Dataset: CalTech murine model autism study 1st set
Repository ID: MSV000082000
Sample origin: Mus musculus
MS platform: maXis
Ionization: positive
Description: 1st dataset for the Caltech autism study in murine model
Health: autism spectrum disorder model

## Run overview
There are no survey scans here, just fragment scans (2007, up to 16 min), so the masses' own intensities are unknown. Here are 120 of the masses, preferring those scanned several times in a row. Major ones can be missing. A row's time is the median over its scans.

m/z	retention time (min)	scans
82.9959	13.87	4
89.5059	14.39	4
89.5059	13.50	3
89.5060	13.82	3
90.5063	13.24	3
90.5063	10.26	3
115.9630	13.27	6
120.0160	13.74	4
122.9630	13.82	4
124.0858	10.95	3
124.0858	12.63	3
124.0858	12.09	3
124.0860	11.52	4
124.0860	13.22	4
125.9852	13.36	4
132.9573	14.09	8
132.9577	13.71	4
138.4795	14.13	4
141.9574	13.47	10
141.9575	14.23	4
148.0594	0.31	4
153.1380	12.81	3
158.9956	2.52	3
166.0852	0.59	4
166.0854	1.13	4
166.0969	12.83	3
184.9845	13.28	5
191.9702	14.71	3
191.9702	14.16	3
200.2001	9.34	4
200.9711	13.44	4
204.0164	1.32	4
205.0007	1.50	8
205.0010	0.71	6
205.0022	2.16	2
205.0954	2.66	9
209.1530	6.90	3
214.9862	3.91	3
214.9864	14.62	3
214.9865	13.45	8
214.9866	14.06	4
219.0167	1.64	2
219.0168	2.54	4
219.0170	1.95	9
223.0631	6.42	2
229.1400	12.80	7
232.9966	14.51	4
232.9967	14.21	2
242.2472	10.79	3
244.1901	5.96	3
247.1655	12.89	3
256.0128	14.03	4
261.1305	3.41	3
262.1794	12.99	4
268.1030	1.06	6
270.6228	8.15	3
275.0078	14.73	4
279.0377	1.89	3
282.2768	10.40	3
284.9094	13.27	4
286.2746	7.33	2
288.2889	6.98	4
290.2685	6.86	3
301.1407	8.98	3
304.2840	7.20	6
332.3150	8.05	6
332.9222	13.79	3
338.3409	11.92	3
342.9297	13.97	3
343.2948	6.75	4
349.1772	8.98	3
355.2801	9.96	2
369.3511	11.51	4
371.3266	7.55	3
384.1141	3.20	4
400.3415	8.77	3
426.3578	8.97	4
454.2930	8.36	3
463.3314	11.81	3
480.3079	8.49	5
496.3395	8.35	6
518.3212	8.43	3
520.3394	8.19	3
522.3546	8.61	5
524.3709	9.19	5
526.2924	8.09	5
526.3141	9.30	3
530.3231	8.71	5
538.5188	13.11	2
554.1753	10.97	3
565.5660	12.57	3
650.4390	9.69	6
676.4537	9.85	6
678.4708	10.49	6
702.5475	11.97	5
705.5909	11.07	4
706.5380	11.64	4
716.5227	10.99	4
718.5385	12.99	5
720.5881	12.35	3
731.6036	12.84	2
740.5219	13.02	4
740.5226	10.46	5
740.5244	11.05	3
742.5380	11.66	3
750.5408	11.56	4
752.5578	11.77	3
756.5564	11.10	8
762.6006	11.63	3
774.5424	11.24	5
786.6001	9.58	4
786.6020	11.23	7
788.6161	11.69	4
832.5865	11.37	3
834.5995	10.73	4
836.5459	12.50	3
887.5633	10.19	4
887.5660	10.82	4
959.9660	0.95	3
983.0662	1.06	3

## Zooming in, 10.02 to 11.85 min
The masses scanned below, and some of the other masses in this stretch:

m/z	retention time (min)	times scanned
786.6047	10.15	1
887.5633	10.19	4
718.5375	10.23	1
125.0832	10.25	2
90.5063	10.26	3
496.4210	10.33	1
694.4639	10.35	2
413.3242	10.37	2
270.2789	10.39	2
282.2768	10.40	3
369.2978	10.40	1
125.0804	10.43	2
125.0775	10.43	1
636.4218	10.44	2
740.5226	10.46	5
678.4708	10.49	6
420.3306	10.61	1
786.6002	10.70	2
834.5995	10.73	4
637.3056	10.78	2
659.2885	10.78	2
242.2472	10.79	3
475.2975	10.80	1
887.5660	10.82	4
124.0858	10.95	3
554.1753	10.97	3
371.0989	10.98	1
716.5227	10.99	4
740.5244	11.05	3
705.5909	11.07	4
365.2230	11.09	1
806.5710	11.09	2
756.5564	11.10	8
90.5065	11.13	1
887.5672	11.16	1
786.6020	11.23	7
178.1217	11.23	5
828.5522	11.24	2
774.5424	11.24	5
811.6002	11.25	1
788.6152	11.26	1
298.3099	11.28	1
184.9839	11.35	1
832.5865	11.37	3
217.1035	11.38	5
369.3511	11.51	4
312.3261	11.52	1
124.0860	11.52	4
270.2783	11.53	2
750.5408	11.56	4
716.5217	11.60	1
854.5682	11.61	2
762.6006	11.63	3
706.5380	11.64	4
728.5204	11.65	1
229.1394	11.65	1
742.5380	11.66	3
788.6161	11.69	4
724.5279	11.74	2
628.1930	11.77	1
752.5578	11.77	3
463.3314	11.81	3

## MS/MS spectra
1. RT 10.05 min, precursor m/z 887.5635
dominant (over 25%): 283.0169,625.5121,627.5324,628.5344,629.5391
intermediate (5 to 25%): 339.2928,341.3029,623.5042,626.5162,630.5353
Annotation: C47H84O13P+; most likely C47H83O13P as [M+H]+. No structure assigned.
Assigned peaks:
  627.5324 = C41H71O4+
  341.3029 = C21H41O3+

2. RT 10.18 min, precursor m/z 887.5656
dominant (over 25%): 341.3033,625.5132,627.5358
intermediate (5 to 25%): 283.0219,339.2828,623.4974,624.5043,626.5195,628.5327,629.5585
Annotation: C47H84O13P+; most likely C47H83O13P as [M+H]+. No structure assigned. Likely class: Glycerophospholipids.
Assigned peaks:
  627.5358 = C41H71O4+
  341.3033 = C21H41O3+

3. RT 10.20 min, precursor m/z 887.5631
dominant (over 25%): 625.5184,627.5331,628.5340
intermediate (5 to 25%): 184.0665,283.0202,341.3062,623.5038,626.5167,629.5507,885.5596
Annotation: Likely the lipid PI 38:4 (C47H83O13P, [M+H]+).
Assigned peaks:
  629.5507 = C41H73O4+
  627.5331 = C41H71O4+
  341.3062 = C21H41O3+
  283.0202 = C8H12O9P+

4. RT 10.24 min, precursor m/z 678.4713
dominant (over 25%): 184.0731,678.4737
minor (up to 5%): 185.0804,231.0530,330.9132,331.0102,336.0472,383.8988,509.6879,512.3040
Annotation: Best ion formula, uncertain: C35H69NO9P+.
Assigned peaks:
  678.4737 = C35H69NO9P+ precursor
  185.0804 = C9H13O4+
  184.0731 = C5H15NO4P+

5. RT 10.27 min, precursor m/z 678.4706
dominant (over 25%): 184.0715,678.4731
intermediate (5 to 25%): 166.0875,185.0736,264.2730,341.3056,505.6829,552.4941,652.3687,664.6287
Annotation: Best ion formula, uncertain: C35H69NO9P+.
Assigned peaks:
  678.4731 = C35H69NO9P+ precursor
  552.4941 = C34H66NO4+
  341.3056 = C21H41O3+
  184.0715 = C5H15NO4P+

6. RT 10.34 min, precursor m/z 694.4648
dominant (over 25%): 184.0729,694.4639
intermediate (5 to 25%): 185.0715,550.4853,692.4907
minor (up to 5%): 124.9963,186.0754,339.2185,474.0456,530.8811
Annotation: Likely the lipid PC 27:1;O2 (C35H68NO10P, [M+H]+).
Assigned peaks:
  694.4639 = C35H69NO10P+ precursor
  184.0729 = C5H15NO4P+

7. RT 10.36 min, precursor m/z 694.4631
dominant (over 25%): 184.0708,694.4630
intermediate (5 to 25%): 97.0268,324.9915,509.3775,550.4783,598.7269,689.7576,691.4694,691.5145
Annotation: Ion formula C35H69NO10P+; adduct and structure open. A better scan would help confirm this.

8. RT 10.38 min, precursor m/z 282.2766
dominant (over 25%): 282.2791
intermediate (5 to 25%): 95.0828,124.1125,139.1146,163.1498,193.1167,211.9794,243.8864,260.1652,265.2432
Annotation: Best ion formula, uncertain: C18H36NO+. A better scan would help confirm this. Some main peaks are unassigned, so the spectrum may be mixed.

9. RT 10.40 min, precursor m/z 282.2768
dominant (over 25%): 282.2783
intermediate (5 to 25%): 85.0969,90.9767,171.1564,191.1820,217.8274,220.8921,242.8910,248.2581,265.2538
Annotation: Best ion formula, uncertain: C18H36NO+. A better scan would help confirm this.

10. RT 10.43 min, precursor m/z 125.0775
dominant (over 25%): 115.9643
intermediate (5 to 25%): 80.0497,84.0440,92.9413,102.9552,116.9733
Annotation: No formula scored well. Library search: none.

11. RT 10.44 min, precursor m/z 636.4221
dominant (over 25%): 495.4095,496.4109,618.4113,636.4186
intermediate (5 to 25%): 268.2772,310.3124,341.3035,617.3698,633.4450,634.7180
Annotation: Best ion formula, uncertain: C32H63NO9P+.

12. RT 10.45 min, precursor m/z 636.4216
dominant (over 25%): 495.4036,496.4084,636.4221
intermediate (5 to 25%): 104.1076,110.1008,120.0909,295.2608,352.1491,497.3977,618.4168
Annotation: Best ion formula, uncertain: C32H63NO9P+.
Assigned peaks:
  636.4221 = C32H63NO9P+ precursor
  495.4036 = C30H55O5+
  352.1491 = C14H27NO7P+
  295.2608 = C19H35O2+
  104.1076 = C5H14NO+

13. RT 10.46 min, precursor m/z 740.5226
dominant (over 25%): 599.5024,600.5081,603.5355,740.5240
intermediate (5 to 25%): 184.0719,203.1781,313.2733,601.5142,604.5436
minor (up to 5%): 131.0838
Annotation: Ion formula C41H75NO8P+; adduct and structure open. A better scan would help confirm this.
Assigned peaks:
  740.5240 = C41H75NO8P+ precursor
  603.5355 = C39H71O4+
  599.5024 = C39H67O4+
  313.2733 = C19H37O3+
  203.1781 = C15H23+
  184.0719 = C5H15NO4P+

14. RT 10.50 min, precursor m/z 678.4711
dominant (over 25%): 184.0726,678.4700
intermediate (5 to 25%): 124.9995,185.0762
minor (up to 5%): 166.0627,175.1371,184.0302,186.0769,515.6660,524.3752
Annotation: C35H69NO9P+; most likely C35H68NO9P as [M+H]+. No structure assigned.
Assigned peaks:
  678.4700 = C35H69NO9P+ precursor
  184.0726 = C5H15NO4P+
  124.9995 = C2H6O4P+

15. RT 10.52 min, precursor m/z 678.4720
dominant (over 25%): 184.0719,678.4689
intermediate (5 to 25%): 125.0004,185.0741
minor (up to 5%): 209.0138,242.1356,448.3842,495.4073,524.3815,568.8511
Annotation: C35H69NO9P+; most likely C35H68NO9P as [M+H]+. No structure assigned.
Assigned peaks:
  678.4689 = C35H69NO9P+ precursor
  184.0719 = C5H15NO4P+
  125.0004 = C2H6O4P+

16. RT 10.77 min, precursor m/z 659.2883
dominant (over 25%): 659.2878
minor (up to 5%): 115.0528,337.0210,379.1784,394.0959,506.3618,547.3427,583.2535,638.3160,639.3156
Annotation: No formula scored well. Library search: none.

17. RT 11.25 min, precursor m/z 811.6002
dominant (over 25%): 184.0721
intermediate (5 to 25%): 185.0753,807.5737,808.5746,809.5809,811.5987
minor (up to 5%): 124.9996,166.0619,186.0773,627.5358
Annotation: Tentatively the lipid PC 38:4 (C46H84NO8P, [M+H]+). The selected precursor is its M+1 isotope peak.

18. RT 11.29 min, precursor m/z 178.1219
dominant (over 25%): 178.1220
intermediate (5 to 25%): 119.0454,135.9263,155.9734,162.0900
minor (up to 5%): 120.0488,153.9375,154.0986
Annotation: Ion formula C11H16NO+; adduct and structure open. A better scan would help confirm this.

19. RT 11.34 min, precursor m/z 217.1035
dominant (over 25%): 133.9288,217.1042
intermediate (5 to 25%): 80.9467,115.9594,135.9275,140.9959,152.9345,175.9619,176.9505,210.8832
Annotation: Reads as inorganic or metal-containing ion. A better scan would help confirm this.

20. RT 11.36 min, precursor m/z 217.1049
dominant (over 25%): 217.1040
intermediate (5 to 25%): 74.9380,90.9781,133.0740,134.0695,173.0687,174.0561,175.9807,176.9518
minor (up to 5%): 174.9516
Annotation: Reads as inorganic or metal-containing ion. A better scan would help confirm this.

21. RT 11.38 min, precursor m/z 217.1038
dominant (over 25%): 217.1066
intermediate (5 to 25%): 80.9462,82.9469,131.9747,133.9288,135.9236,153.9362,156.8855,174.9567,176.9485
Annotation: Reads as inorganic or metal-containing ion. A better scan would help confirm this.

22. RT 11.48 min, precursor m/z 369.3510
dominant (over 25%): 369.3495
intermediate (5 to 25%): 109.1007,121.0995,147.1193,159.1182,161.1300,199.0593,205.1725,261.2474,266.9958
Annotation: Best ion formula, uncertain: C27H45+.

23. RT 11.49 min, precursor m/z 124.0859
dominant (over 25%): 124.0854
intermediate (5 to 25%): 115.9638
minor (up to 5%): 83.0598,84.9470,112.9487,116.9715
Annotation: Best ion formula, uncertain: C6H10N3+. A better scan would help confirm this.

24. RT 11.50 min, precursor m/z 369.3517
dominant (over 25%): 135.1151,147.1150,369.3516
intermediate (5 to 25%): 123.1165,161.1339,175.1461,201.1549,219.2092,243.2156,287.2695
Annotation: Ion formula C27H45+; adduct and structure open. A better scan would help confirm this.

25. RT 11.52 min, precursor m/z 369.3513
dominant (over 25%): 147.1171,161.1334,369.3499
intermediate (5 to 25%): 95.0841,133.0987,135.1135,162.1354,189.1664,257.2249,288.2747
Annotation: Ion formula C27H45+; adduct and structure open.

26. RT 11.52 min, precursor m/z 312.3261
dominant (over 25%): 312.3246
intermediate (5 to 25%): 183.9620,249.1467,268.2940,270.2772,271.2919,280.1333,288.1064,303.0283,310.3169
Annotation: Best ion formula, uncertain: C20H42NO+. A better scan would help confirm this.

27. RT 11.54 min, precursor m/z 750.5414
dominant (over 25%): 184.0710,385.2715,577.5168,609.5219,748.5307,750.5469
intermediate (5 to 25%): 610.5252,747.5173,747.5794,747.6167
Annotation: Ion formula C43H77NO7P+; adduct and structure open. A better scan would help confirm this.
Assigned peaks:
  750.5469 = C43H77NO7P+ precursor
  609.5219 = C41H69O3+
  577.5168 = C37H69O4+

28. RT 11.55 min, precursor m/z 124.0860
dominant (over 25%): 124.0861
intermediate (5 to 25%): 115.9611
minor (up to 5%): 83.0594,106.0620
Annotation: Best ion formula, uncertain: C6H10N3+. A better scan would help confirm this.

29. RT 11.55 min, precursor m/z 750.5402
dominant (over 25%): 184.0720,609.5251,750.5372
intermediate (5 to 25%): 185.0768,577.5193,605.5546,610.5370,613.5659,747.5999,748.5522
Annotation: Best ion formula, uncertain: C43H77NO7P+.
Assigned peaks:
  750.5372 = C43H77NO7P+ precursor
  609.5251 = C41H69O3+
  605.5546 = C42H71NO+•
  184.0720 = C5H15NO4P+

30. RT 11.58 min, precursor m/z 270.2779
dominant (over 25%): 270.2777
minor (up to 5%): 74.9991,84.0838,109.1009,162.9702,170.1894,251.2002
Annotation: Best ion formula, uncertain: C17H36NO+. A better scan would help confirm this.

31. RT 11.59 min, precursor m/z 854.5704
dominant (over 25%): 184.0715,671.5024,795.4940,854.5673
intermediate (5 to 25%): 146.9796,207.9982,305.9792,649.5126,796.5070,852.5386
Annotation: C48H82NNaO8P+; most likely C48H82NO8P as [M+Na]+. No structure assigned. Likely class: Glycerophospholipids. A better scan would help confirm this.
Assigned peaks:
  854.5673 = C48H82NNaO8P+ precursor
  795.4940 = C45H73NaO8P+

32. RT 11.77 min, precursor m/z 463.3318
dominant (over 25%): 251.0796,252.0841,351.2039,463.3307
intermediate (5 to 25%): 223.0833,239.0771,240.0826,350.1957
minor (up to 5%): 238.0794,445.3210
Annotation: C30H43N2O2+; most likely C30H42N2O2 as [M+H]+. No structure assigned. A better scan would help confirm this.
Assigned peaks:
  463.3307 = C30H43N2O2+ precursor
  351.2039 = C22H27N2O2+
  350.1957 = C22H26N2O2+•
  251.0796 = C15H11N2O2+
Chance of each structure for C30H42N2O2 [M+H]+:
  1,4-bis(octylamino)anthracene-9,10-dione, CCCCCCCCNc1ccc(NCCCCCCCC)c2c1C(=O)c1ccccc1C2=O (27%)
  1-(2-ethylhexylamino)-4-(octylamino)anthracene-9,10-dione, CCCCCCCCNc1ccc(NCC(CC)CCCC)c2c1C(=O)c1ccccc1C2=O (3%)
  something else (70%)

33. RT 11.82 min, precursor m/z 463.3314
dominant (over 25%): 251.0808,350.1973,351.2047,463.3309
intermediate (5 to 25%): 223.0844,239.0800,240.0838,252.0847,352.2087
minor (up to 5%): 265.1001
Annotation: [M+H]+ of C30H42N2O2; a weak lead is 1,4-bis(octylamino)anthracene-9,10-dione, CCCCCCCCNc1ccc(NCCCCCCCC)c2c1C(=O)c1ccccc1C2=O or something close to it.
Assigned peaks:
  463.3309 = C30H43N2O2+ precursor
  351.2047 = C22H27N2O2+
  350.1973 = C22H26N2O2+•
  251.0808 = C15H11N2O2+
  239.0800 = C14H11N2O2+
  223.0844 = C14H11N2O+
Chance of each structure for C30H42N2O2 [M+H]+:
  1,4-bis(octylamino)anthracene-9,10-dione, CCCCCCCCNc1ccc(NCCCCCCCC)c2c1C(=O)c1ccccc1C2=O (26%)
  1,4-bis(2-ethylhexylamino)anthracene-9,10-dione, CCCCC(CC)CNc1ccc(NCC(CC)CCCC)c2c1C(=O)c1ccccc1C2=O (26%)
  something else (48%)

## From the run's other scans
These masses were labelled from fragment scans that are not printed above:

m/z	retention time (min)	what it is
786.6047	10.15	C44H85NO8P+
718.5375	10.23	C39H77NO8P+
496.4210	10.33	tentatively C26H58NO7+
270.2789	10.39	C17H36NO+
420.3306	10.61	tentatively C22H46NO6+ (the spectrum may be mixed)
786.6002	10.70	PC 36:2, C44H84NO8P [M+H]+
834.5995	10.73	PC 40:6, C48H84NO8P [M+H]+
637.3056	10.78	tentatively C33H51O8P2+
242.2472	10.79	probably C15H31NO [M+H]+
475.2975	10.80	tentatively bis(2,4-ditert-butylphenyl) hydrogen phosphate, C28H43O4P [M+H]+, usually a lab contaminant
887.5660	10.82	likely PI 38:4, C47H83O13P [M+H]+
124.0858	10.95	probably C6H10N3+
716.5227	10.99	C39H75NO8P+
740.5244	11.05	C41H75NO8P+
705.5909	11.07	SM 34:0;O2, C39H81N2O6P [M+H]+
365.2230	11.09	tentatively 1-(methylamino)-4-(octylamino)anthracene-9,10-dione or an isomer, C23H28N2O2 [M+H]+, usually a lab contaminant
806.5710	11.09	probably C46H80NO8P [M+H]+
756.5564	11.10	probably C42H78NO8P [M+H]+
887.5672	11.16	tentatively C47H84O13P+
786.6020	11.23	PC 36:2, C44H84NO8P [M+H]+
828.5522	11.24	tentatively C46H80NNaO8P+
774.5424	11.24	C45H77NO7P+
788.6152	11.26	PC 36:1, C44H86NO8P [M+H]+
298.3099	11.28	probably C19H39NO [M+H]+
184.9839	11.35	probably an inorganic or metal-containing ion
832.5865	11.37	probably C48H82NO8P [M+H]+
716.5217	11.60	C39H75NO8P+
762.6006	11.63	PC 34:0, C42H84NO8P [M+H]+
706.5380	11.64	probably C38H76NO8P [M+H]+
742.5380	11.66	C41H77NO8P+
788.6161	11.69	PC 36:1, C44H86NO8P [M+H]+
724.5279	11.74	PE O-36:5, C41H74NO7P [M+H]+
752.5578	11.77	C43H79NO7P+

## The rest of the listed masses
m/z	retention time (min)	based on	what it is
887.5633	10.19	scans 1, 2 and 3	likely PI 38:4, C47H83O13P [M+H]+
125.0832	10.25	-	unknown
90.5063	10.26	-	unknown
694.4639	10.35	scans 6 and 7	likely PC 27:1;O2, C35H68NO10P [M+H]+
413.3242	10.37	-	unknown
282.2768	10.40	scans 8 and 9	tentatively C18H36NO+ (the spectrum may be mixed)
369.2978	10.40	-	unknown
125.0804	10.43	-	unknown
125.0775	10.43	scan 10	unknown
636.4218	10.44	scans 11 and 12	tentatively C32H63NO9P+
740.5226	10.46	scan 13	probably C41H75NO8P+
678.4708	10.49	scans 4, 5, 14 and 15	probably C35H68NO9P [M+H]+
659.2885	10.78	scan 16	unknown
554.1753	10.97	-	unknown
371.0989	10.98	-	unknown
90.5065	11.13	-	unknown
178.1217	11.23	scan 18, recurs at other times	probably C11H16NO+ (perhaps background, or a peak's tail)
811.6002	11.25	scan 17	perhaps an isotope peak of C46H85NO8P+
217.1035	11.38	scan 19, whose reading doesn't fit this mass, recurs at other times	unknown (perhaps background, or a peak's tail)
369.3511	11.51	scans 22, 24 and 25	tentatively C27H45+
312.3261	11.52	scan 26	tentatively C20H42NO+
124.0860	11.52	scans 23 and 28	tentatively C6H10N3+
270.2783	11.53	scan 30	tentatively C17H36NO+
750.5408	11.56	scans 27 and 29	probably C43H77NO7P+
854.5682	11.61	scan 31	probably C48H82NO8P [M+Na]+
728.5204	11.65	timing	probably [M+Na]+ of the molecule that gives 706.5380 (C38H76NO8P)
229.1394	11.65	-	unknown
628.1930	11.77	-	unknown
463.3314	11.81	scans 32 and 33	tentatively 1,4-bis(octylamino)anthracene-9,10-dione or an isomer, C30H42N2O2 [M+H]+, usually a lab contaminant

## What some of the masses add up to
- At 11.64 min, 2 masses probably come from one molecule, C38H76NO8P: 706.5380 [M+H]+ and 728.5204 [M+Na]+.